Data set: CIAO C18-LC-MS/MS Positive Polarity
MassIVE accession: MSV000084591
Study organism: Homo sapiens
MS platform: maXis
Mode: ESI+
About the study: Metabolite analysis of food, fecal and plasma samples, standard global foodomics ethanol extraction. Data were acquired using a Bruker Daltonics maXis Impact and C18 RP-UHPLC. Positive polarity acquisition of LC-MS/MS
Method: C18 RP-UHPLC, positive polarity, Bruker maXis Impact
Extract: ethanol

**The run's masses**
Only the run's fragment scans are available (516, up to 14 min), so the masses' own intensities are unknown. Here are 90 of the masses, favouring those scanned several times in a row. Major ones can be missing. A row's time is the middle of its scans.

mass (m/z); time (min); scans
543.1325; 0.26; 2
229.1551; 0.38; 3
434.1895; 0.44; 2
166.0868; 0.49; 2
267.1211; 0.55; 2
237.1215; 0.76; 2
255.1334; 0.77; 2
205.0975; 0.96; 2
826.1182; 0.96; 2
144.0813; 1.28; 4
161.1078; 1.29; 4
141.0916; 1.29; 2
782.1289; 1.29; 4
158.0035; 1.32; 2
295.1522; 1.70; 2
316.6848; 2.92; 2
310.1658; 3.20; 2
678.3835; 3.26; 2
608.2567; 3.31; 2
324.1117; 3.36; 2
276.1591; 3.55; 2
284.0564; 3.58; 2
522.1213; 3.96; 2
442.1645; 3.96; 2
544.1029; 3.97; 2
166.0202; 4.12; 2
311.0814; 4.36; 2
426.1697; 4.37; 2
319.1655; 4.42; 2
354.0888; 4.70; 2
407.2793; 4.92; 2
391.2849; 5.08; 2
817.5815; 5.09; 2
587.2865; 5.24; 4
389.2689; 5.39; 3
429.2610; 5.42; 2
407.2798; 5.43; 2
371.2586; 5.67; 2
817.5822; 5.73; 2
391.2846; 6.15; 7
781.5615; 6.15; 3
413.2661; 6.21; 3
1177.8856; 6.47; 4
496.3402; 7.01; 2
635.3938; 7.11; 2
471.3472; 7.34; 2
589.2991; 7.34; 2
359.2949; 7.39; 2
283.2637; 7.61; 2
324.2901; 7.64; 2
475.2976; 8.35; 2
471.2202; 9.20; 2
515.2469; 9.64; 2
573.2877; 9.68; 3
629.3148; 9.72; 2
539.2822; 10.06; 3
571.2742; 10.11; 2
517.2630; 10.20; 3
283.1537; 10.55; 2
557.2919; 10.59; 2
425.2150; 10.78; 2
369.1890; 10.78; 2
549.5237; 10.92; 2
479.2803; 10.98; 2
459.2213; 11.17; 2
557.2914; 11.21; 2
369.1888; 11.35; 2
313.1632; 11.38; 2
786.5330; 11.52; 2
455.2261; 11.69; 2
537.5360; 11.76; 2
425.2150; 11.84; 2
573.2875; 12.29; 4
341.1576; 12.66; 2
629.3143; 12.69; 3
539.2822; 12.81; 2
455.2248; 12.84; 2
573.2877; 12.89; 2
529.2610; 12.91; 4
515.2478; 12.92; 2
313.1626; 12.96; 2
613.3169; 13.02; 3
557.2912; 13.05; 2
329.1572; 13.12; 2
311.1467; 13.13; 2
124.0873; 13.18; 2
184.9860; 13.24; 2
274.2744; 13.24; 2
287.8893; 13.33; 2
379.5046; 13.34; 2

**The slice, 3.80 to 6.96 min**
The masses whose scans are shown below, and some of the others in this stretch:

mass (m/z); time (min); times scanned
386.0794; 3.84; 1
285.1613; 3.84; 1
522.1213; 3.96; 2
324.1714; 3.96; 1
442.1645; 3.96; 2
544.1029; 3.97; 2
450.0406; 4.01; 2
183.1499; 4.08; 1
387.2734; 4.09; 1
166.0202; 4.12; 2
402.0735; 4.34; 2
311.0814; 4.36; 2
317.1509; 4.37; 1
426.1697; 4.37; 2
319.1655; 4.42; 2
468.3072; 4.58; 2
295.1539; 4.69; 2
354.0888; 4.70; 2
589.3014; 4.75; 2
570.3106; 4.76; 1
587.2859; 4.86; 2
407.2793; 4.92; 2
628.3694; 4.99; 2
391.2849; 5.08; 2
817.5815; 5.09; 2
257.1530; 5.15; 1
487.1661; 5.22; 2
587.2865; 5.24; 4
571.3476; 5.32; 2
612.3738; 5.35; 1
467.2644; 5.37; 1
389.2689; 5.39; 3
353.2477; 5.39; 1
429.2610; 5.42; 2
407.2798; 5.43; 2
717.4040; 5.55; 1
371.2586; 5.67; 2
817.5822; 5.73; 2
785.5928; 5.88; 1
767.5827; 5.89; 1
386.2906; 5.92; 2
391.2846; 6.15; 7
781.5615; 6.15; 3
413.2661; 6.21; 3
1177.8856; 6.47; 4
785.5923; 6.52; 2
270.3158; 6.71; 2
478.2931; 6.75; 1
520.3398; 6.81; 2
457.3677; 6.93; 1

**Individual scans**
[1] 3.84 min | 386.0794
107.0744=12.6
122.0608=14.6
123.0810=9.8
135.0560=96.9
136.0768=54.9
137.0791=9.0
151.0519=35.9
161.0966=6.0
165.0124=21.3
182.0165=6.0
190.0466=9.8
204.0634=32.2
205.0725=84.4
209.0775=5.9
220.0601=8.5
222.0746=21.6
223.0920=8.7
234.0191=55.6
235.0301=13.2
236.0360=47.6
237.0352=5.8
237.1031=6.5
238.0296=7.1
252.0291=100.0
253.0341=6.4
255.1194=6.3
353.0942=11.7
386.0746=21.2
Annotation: Ion C16H15F3N3O3S+, likely [M+H]+ of C16H14F3N3O3S; structure open.
Peak assignments: 238.0296: C9H8N3O3S+; 236.0360: C9H9F3NOS+; 234.0191: C12H6F2NS+; 205.0725: C9H10F3NO+•; 165.0124: C7H5N2OS+; 161.0966: C11H13O+; 151.0519: C4H8FN2O3+
Possible structures for C16H14F3N3O3S [M+H]+ (probability): Cc1c(OCC(F)(F)F)ccnc1CS(=O)c1nc2ccc(O)cc2[nH]1 45%; Cc1c(OCC(F)(F)F)ccnc1CS(=O)(=O)c1nc2ccccc2[nH]1 25%; Cc1c(OCC(F)(F)F)ccnc1CS(=O)C1=Nc2ccccc2[NH+]1[O-] 6%; something else 24%

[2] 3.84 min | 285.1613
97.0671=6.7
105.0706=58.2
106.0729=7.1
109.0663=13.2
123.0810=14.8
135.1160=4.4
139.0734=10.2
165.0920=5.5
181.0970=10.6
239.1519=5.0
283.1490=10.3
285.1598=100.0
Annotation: Small ions: 165.0920 C10H13O2+, 105.0706 C8H9+. Tentative formulas, best first: C17H21N2O2+ 0.34.

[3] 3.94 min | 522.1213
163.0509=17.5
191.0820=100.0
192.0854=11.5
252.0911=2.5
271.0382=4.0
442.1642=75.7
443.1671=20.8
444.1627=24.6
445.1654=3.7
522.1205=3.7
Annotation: Ion C22H25ClN5O6S+, likely [M+H]+ of C22H24ClN5O6S; structure open.
Peak assignments: 522.1205: C22H25ClN5O6S+ precursor; 442.1642: C22H25ClN5O3+ (SO3 lost); 191.0820: C10H11N2O2+; 163.0509: C8H7N2O2+
Possible structures for C22H24ClN5O6S [M+H]+ (probability): O=c1[nH]c2cccc(OS(=O)(=O)O)c2n1CCCN1CCC(n2c(=O)[nH]c3cc(Cl)ccc32)CC1 (in silico) 7%; O=c1[nH]c2cc(OS(=O)(=O)O)ccc2n1CCCN1CCC(n2c(=O)[nH]c3cc(Cl)ccc32)CC1 (in silico) 7%; something else 86%

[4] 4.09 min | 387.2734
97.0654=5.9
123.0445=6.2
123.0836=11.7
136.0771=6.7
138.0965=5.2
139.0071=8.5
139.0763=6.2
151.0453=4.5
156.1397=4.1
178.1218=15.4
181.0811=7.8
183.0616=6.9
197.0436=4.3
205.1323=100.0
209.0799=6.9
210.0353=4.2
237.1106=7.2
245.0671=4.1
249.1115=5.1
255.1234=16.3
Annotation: Ion formula C20H36N4NaO2+; adduct and structure open. A better scan would help confirm this.
Peak assignments: 205.1323: C10H18N2NaO+; 156.1397: C9H18NO+; 139.0763: C8H11O2+; 136.0771: C8H10NO+; 97.0654: C6H9O+

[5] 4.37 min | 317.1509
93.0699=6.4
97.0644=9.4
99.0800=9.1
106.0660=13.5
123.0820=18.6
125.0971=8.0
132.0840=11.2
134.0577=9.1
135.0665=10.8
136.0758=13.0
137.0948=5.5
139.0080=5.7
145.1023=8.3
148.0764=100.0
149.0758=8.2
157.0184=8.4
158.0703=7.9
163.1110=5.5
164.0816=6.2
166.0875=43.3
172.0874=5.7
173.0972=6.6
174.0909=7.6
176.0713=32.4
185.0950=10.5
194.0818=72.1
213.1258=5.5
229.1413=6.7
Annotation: Ion C17H21N2O4+, likely [M+H]+ of C17H20N2O4; structure open.
Peak assignments: 194.0818: C10H12NO3+; 176.0713: C10H10NO2+; 173.0972: C12H13O+; 166.0875: C9H12NO2+; 148.0764: C9H10NO+; 145.1023: C11H13+; 136.0758: C8H10NO+; 135.0665: C5H11O4+; 125.0971: C8H13O+; 106.0660: C7H8N+; 99.0800: C6H11O+; 97.0644: C6H9O+; 93.0699: C7H9+
Possible structures for C17H20N2O4 [M+H]+ (probability): Cc1c(C=O)[nH]c(Cc2[nH]c(C=O)c(C)c2CCC(=O)O)c1C (in silico) 13%; Cc1c(C=O)[nH]c(Cc2[nH]c(C=O)c(CCC(=O)O)c2C)c1C (in silico) 3%; something else 84%

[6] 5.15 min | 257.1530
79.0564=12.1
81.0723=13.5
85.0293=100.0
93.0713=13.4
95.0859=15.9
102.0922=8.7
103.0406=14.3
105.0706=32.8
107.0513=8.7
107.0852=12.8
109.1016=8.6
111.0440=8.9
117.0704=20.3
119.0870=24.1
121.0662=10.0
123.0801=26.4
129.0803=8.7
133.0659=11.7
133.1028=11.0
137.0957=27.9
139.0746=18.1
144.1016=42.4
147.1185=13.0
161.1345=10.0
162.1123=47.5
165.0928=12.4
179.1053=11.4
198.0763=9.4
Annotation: Mass differences fit C6H6 to 179.1053. Small ions: 117.0704 C9H9+, 109.1016 C8H13+, 105.0706 C8H9+, 95.0859 C7H11+, 85.0293 C4H5O2+.

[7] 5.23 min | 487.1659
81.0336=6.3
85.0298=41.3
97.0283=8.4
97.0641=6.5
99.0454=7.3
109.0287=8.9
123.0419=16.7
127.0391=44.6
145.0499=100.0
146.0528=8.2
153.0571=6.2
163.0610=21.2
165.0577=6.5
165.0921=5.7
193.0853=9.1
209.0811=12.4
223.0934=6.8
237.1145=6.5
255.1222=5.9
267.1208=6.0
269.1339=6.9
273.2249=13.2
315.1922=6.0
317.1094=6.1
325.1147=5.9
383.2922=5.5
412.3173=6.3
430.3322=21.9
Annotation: Ion formula C18H31O15+; adduct and structure open.
Peak assignments: 325.1147: C12H21O10+; 317.1094: C10H21O11+; 165.0921: C10H13O2+; 163.0610: C6H11O5+; 145.0499: C6H9O4+; 127.0391: C6H7O3+; 109.0287: C6H5O2+; 99.0454: C5H7O2+; 97.0283: C5H5O2+; 81.0336: C5H5O+

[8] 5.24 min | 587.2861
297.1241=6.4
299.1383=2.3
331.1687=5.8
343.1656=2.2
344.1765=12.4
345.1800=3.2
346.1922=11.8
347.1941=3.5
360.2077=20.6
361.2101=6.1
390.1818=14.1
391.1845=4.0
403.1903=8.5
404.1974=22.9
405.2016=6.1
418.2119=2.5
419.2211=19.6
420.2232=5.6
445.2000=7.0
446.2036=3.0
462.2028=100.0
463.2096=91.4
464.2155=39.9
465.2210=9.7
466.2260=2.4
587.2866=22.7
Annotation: Ion C33H39N4O6+, likely [M+H]+ of C33H38N4O6; structure open.
Peak assignments: 587.2866: C33H39N4O6+ precursor; 462.2028: C26H28N3O5+; 404.1974: C24H26N3O3+; 390.1818: C23H24N3O3+; 360.2077: C23H26N3O+; 346.1922: C22H24N3O+; 344.1765: C22H22N3O+; 297.1241: C17H17N2O3+
Possible structures for C33H38N4O6 [M+H]+ (probability): C=CC1=C(C)C(=O)NC1=CC1=NC(=Cc2[nH]c(CC3NC(=O)C(CC)=C3C)c(C)c2CCC(=O)O)C(CCC(=O)O)=C1C (in silico) 12%; something else 88%

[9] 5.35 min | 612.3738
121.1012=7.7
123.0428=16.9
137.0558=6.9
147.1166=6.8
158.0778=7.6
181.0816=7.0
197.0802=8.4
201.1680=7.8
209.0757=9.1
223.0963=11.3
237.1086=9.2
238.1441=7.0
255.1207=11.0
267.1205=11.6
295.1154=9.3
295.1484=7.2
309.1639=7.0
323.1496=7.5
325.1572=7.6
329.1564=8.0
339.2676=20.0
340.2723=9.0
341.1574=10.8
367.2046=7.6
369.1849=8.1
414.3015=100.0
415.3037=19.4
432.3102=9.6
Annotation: Ion C32H54NO10+, likely [M+H]+ of C32H53NO10; structure open.

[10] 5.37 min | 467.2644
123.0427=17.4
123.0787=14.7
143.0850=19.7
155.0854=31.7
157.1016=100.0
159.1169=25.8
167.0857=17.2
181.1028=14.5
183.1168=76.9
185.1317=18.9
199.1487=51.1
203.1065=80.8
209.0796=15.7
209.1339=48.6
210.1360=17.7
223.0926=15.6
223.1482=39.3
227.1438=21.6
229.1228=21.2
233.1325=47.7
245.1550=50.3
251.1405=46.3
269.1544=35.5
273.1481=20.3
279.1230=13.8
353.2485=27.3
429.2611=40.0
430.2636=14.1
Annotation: Ion C25H39O8+, likely [M+H]+ of C25H38O8; structure open.
Peak assignments: 353.2485: C24H33O2+; 279.1230: C15H19O5+; 245.1550: C16H21O2+; 233.1325: C18H17+; 229.1228: C15H17O2+; 227.1438: C16H19O+; 223.1482: C17H19+; 209.1339: C16H17+; 203.1065: C13H15O2+; 199.1487: C15H19+; 183.1168: C14H15+; 181.1028: C14H13+; 167.0857: C13H11+; 159.1169: C12H15+; 157.1016: C12H13+; 155.0854: C12H11+

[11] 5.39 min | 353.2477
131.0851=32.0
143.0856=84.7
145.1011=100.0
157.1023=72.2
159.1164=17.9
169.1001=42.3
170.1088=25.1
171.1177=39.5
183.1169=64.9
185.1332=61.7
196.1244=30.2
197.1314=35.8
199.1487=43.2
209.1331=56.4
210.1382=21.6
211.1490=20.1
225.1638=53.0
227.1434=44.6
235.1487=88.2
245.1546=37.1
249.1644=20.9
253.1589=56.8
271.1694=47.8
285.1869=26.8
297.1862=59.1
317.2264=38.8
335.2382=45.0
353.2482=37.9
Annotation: Ion formula C24H33O2+; adduct and structure open. May be an in-source fragment.
Peak assignments: 353.2482: C24H33O2+ precursor; 335.2382: C24H31O+ (H2O lost); 317.2264: C24H29+ (2 H2O lost); 297.1862: C20H25O2+ (C4H8 lost); 285.1869: C19H25O2+ (C5H8 lost); 271.1694: C18H23O2+ (C6H10 lost); 253.1589: C18H21O+; 249.1644: C19H21+; 245.1546: C16H21O2+; 235.1487: C18H19+; 227.1434: C16H19O+; 225.1638: C17H21+; 211.1490: C16H19+; 209.1331: C16H17+; 199.1487: C15H19+; 196.1244: C15H16+•; 185.1332: C14H17+; 183.1169: C14H15+; 171.1177: C13H15+; 170.1088: C13H14+•; 159.1164: C12H15+; 157.1023: C12H13+; 145.1011: C11H13+; 143.0856: C11H11+; 131.0851: C10H11+

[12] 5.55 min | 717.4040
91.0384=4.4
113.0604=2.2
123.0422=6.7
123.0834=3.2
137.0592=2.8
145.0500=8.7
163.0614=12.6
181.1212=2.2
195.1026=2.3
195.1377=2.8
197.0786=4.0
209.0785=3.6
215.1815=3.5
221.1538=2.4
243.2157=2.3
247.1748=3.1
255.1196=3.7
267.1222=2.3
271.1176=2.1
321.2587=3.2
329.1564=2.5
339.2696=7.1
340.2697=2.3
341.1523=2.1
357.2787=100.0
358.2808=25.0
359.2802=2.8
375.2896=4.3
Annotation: Ion formula C36H61O14+; adduct and structure open.
Peak assignments: 375.2896: C24H39O3+; 357.2787: C24H37O2+; 339.2696: C24H35O+; 163.0614: C6H11O5+; 145.0500: C6H9O4+; 91.0384: C3H7O3+

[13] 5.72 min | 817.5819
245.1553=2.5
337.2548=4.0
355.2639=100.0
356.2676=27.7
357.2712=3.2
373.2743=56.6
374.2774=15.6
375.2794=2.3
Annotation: Ion formula C48H81O10+; adduct and structure open.
Peak assignments: 373.2743: C24H37O3+; 355.2639: C24H35O2+; 337.2548: C24H33O+

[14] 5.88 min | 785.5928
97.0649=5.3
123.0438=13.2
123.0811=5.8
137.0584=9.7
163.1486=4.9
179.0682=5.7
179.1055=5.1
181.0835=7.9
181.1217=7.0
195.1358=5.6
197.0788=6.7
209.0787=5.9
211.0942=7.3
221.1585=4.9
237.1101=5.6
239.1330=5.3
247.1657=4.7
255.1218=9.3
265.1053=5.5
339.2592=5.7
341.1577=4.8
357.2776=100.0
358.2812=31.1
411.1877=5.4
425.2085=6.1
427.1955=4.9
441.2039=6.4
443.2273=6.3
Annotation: Ion formula C48H81O8+; adduct and structure open.

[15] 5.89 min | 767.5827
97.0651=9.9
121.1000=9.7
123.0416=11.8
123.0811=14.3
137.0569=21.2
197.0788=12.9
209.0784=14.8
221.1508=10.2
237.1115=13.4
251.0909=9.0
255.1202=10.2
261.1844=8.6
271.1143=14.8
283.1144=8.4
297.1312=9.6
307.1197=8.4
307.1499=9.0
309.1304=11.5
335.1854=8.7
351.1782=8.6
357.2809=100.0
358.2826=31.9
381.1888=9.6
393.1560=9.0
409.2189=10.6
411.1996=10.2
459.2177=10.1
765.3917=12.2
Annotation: Tentatively CC(CCC(=O)O)C1CCC2C3C(O)CC4CC(OC(=O)CCC(C)C5CCC6C7CCC8CC(O)CCC8(C)C7CC(O)C56C)CCC4(C)C3CCC12C or a related isomer (C48H78O7, [M+H]+).

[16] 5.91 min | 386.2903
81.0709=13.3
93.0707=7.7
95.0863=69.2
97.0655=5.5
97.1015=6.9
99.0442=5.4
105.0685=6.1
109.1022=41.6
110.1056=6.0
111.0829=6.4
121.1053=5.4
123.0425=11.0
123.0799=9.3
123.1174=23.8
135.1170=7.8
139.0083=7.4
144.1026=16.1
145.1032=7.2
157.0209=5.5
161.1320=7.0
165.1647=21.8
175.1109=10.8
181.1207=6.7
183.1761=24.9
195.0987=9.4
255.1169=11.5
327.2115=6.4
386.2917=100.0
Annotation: Ion formula C21H40NO5+; adduct and structure open.
Peak assignments: 386.2917: C21H40NO5+ precursor; 165.1647: C12H21+; 144.1026: C7H14NO2+; 135.1170: C10H15+; 123.1174: C9H15+; 109.1022: C8H13+; 99.0442: C5H7O2+; 97.1015: C7H13+; 97.0655: C6H9O+; 95.0863: C7H11+; 93.0707: C7H9+; 81.0709: C6H9+
Possible structures for C21H36O5 [M+NH4]+ (probability): Carboprost, CCCCCC(C)(O)C=CC1C(O)CC(O)C1CC=CCCCC(=O)O 16%; COC(=O)CC1(C)CCC2(O1)C(C)C(O)CC1C(C)(C)C(O)CCC12C 3%; something else 81%

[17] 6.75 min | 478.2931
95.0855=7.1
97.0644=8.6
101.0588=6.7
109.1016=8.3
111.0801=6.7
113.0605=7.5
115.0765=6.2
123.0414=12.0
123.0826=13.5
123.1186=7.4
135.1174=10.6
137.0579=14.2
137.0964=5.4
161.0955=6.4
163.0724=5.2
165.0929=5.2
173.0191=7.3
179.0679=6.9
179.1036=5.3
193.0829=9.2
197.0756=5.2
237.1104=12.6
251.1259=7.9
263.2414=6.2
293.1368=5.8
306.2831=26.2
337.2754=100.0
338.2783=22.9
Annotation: Fragments are those of a lysophosphatidylethanolamine. Mass fits LPE 18:2, C23H44NO7P, as [M+H]+. The chain is known only by its carbons and double bonds.
Peak assignments: 337.2754: C21H37O3+; 137.0964: C9H13O+; 135.1174: C10H15+; 115.0765: C6H11O2+; 113.0605: C6H9O2+; 111.0801: C7H11O+; 109.1016: C8H13+; 97.0644: C6H9O+; 95.0855: C7H11+

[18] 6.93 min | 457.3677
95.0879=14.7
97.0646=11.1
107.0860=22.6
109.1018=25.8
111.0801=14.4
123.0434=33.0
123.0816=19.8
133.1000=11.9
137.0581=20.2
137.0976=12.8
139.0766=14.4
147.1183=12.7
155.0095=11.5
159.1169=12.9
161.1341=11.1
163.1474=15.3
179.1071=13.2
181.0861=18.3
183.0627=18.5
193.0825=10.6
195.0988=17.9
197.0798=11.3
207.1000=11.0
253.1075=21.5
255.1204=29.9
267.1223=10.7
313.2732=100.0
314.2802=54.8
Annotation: Ion formula C30H49O3+; adduct and structure open.

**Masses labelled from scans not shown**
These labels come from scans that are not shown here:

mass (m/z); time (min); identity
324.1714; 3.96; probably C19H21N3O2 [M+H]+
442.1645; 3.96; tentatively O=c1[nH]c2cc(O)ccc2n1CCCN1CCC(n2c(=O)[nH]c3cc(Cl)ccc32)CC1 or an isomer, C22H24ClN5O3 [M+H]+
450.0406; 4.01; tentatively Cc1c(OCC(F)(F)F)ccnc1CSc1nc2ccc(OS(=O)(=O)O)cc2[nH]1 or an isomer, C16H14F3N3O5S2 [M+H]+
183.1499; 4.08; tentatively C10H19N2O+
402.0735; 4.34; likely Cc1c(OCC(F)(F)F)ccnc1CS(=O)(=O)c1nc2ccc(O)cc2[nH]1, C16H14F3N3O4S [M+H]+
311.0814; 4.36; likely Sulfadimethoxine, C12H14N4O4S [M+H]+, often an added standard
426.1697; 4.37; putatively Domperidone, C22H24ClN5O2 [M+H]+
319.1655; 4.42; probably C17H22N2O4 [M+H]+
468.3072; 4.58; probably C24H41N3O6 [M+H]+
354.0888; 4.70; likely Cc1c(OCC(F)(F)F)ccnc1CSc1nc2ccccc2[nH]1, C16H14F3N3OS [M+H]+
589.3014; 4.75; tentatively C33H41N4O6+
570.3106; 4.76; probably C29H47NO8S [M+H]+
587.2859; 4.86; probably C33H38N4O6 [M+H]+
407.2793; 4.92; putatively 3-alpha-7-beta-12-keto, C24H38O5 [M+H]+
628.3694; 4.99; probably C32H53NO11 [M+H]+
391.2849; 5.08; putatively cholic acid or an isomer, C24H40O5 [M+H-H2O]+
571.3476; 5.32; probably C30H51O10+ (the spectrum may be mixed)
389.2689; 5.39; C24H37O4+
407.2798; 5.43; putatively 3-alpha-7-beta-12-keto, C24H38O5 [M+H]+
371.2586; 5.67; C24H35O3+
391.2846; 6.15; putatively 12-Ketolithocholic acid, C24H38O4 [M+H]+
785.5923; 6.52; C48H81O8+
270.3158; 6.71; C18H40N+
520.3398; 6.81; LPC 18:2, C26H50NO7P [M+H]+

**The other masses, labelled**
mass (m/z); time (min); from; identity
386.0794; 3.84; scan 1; probably C16H14F3N3O3S [M+H]+
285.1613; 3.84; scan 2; unassigned
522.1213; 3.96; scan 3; probably C22H24ClN5O6S [M+H]+
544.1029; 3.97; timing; probably [M+Na]+ of the molecule that gives 522.1213 (C22H24ClN5O6S)
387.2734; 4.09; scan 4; probably C20H36N4NaO2+
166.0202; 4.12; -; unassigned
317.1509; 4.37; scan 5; probably C17H20N2O4 [M+H]+
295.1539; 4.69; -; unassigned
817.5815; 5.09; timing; probably [2M+H]+ of the molecule that gives 391.2849 (putatively cholic acid or an isomer)
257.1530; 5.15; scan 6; unassigned
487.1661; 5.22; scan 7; C18H31O15+
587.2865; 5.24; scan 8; probably C33H38N4O6 [M+H]+
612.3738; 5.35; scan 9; probably C32H53NO10 [M+H]+
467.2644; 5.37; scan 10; probably C25H38O8 [M+H]+
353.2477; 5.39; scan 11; C24H33O2+
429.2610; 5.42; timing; probably [M+Na]+ of the molecule that gives 407.2798 (putatively 3-alpha-7-beta-12-keto)
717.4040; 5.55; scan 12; C36H61O14+
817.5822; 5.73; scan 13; C48H81O10+
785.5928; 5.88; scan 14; probably C48H81O8+
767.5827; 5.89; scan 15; tentatively CC(CCC(=O)O)C1CCC2C3C(O)CC4CC(OC(=O)CCC(C)C5CCC6C7CCC8CC(O)CCC8(C)C7CC(O)C56C)CCC4(C)C3CCC12C or an isomer, C48H78O7 [M+H]+
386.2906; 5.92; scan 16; C21H40NO5+
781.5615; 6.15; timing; probably [2M+H]+ of the molecule that gives 391.2846 (putatively 12-Ketolithocholic acid)
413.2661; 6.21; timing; probably [M+Na]+ of the molecule that gives 391.2846 (putatively 12-Ketolithocholic acid)
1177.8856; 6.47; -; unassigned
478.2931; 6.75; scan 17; LPE 18:2, C23H44NO7P [M+H]+
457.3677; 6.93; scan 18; probably C30H49O3+

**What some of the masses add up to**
- At 3.96 min, 2 masses probably come from one molecule, C22H24ClN5O6S: 522.1213 [M+H]+ and 544.1029 [M+Na]+.
- At 5.08 min, 2 masses probably come from one molecule, putatively cholic acid or an isomer (C24H40O5): 391.2849 [M+H-H2O]+ and 817.5815 [2M+H]+.
- At 5.43 min, 2 masses probably come from one molecule, putatively 3-alpha-7-beta-12-keto (C24H38O5): 407.2798 [M+H]+ and 429.2610 [M+Na]+.
- At 6.15 min, 3 masses probably come from one molecule, putatively 12-Ketolithocholic acid (C24H38O4): 391.2846 [M+H]+, 413.2661 [M+Na]+ and 781.5615 [2M+H]+.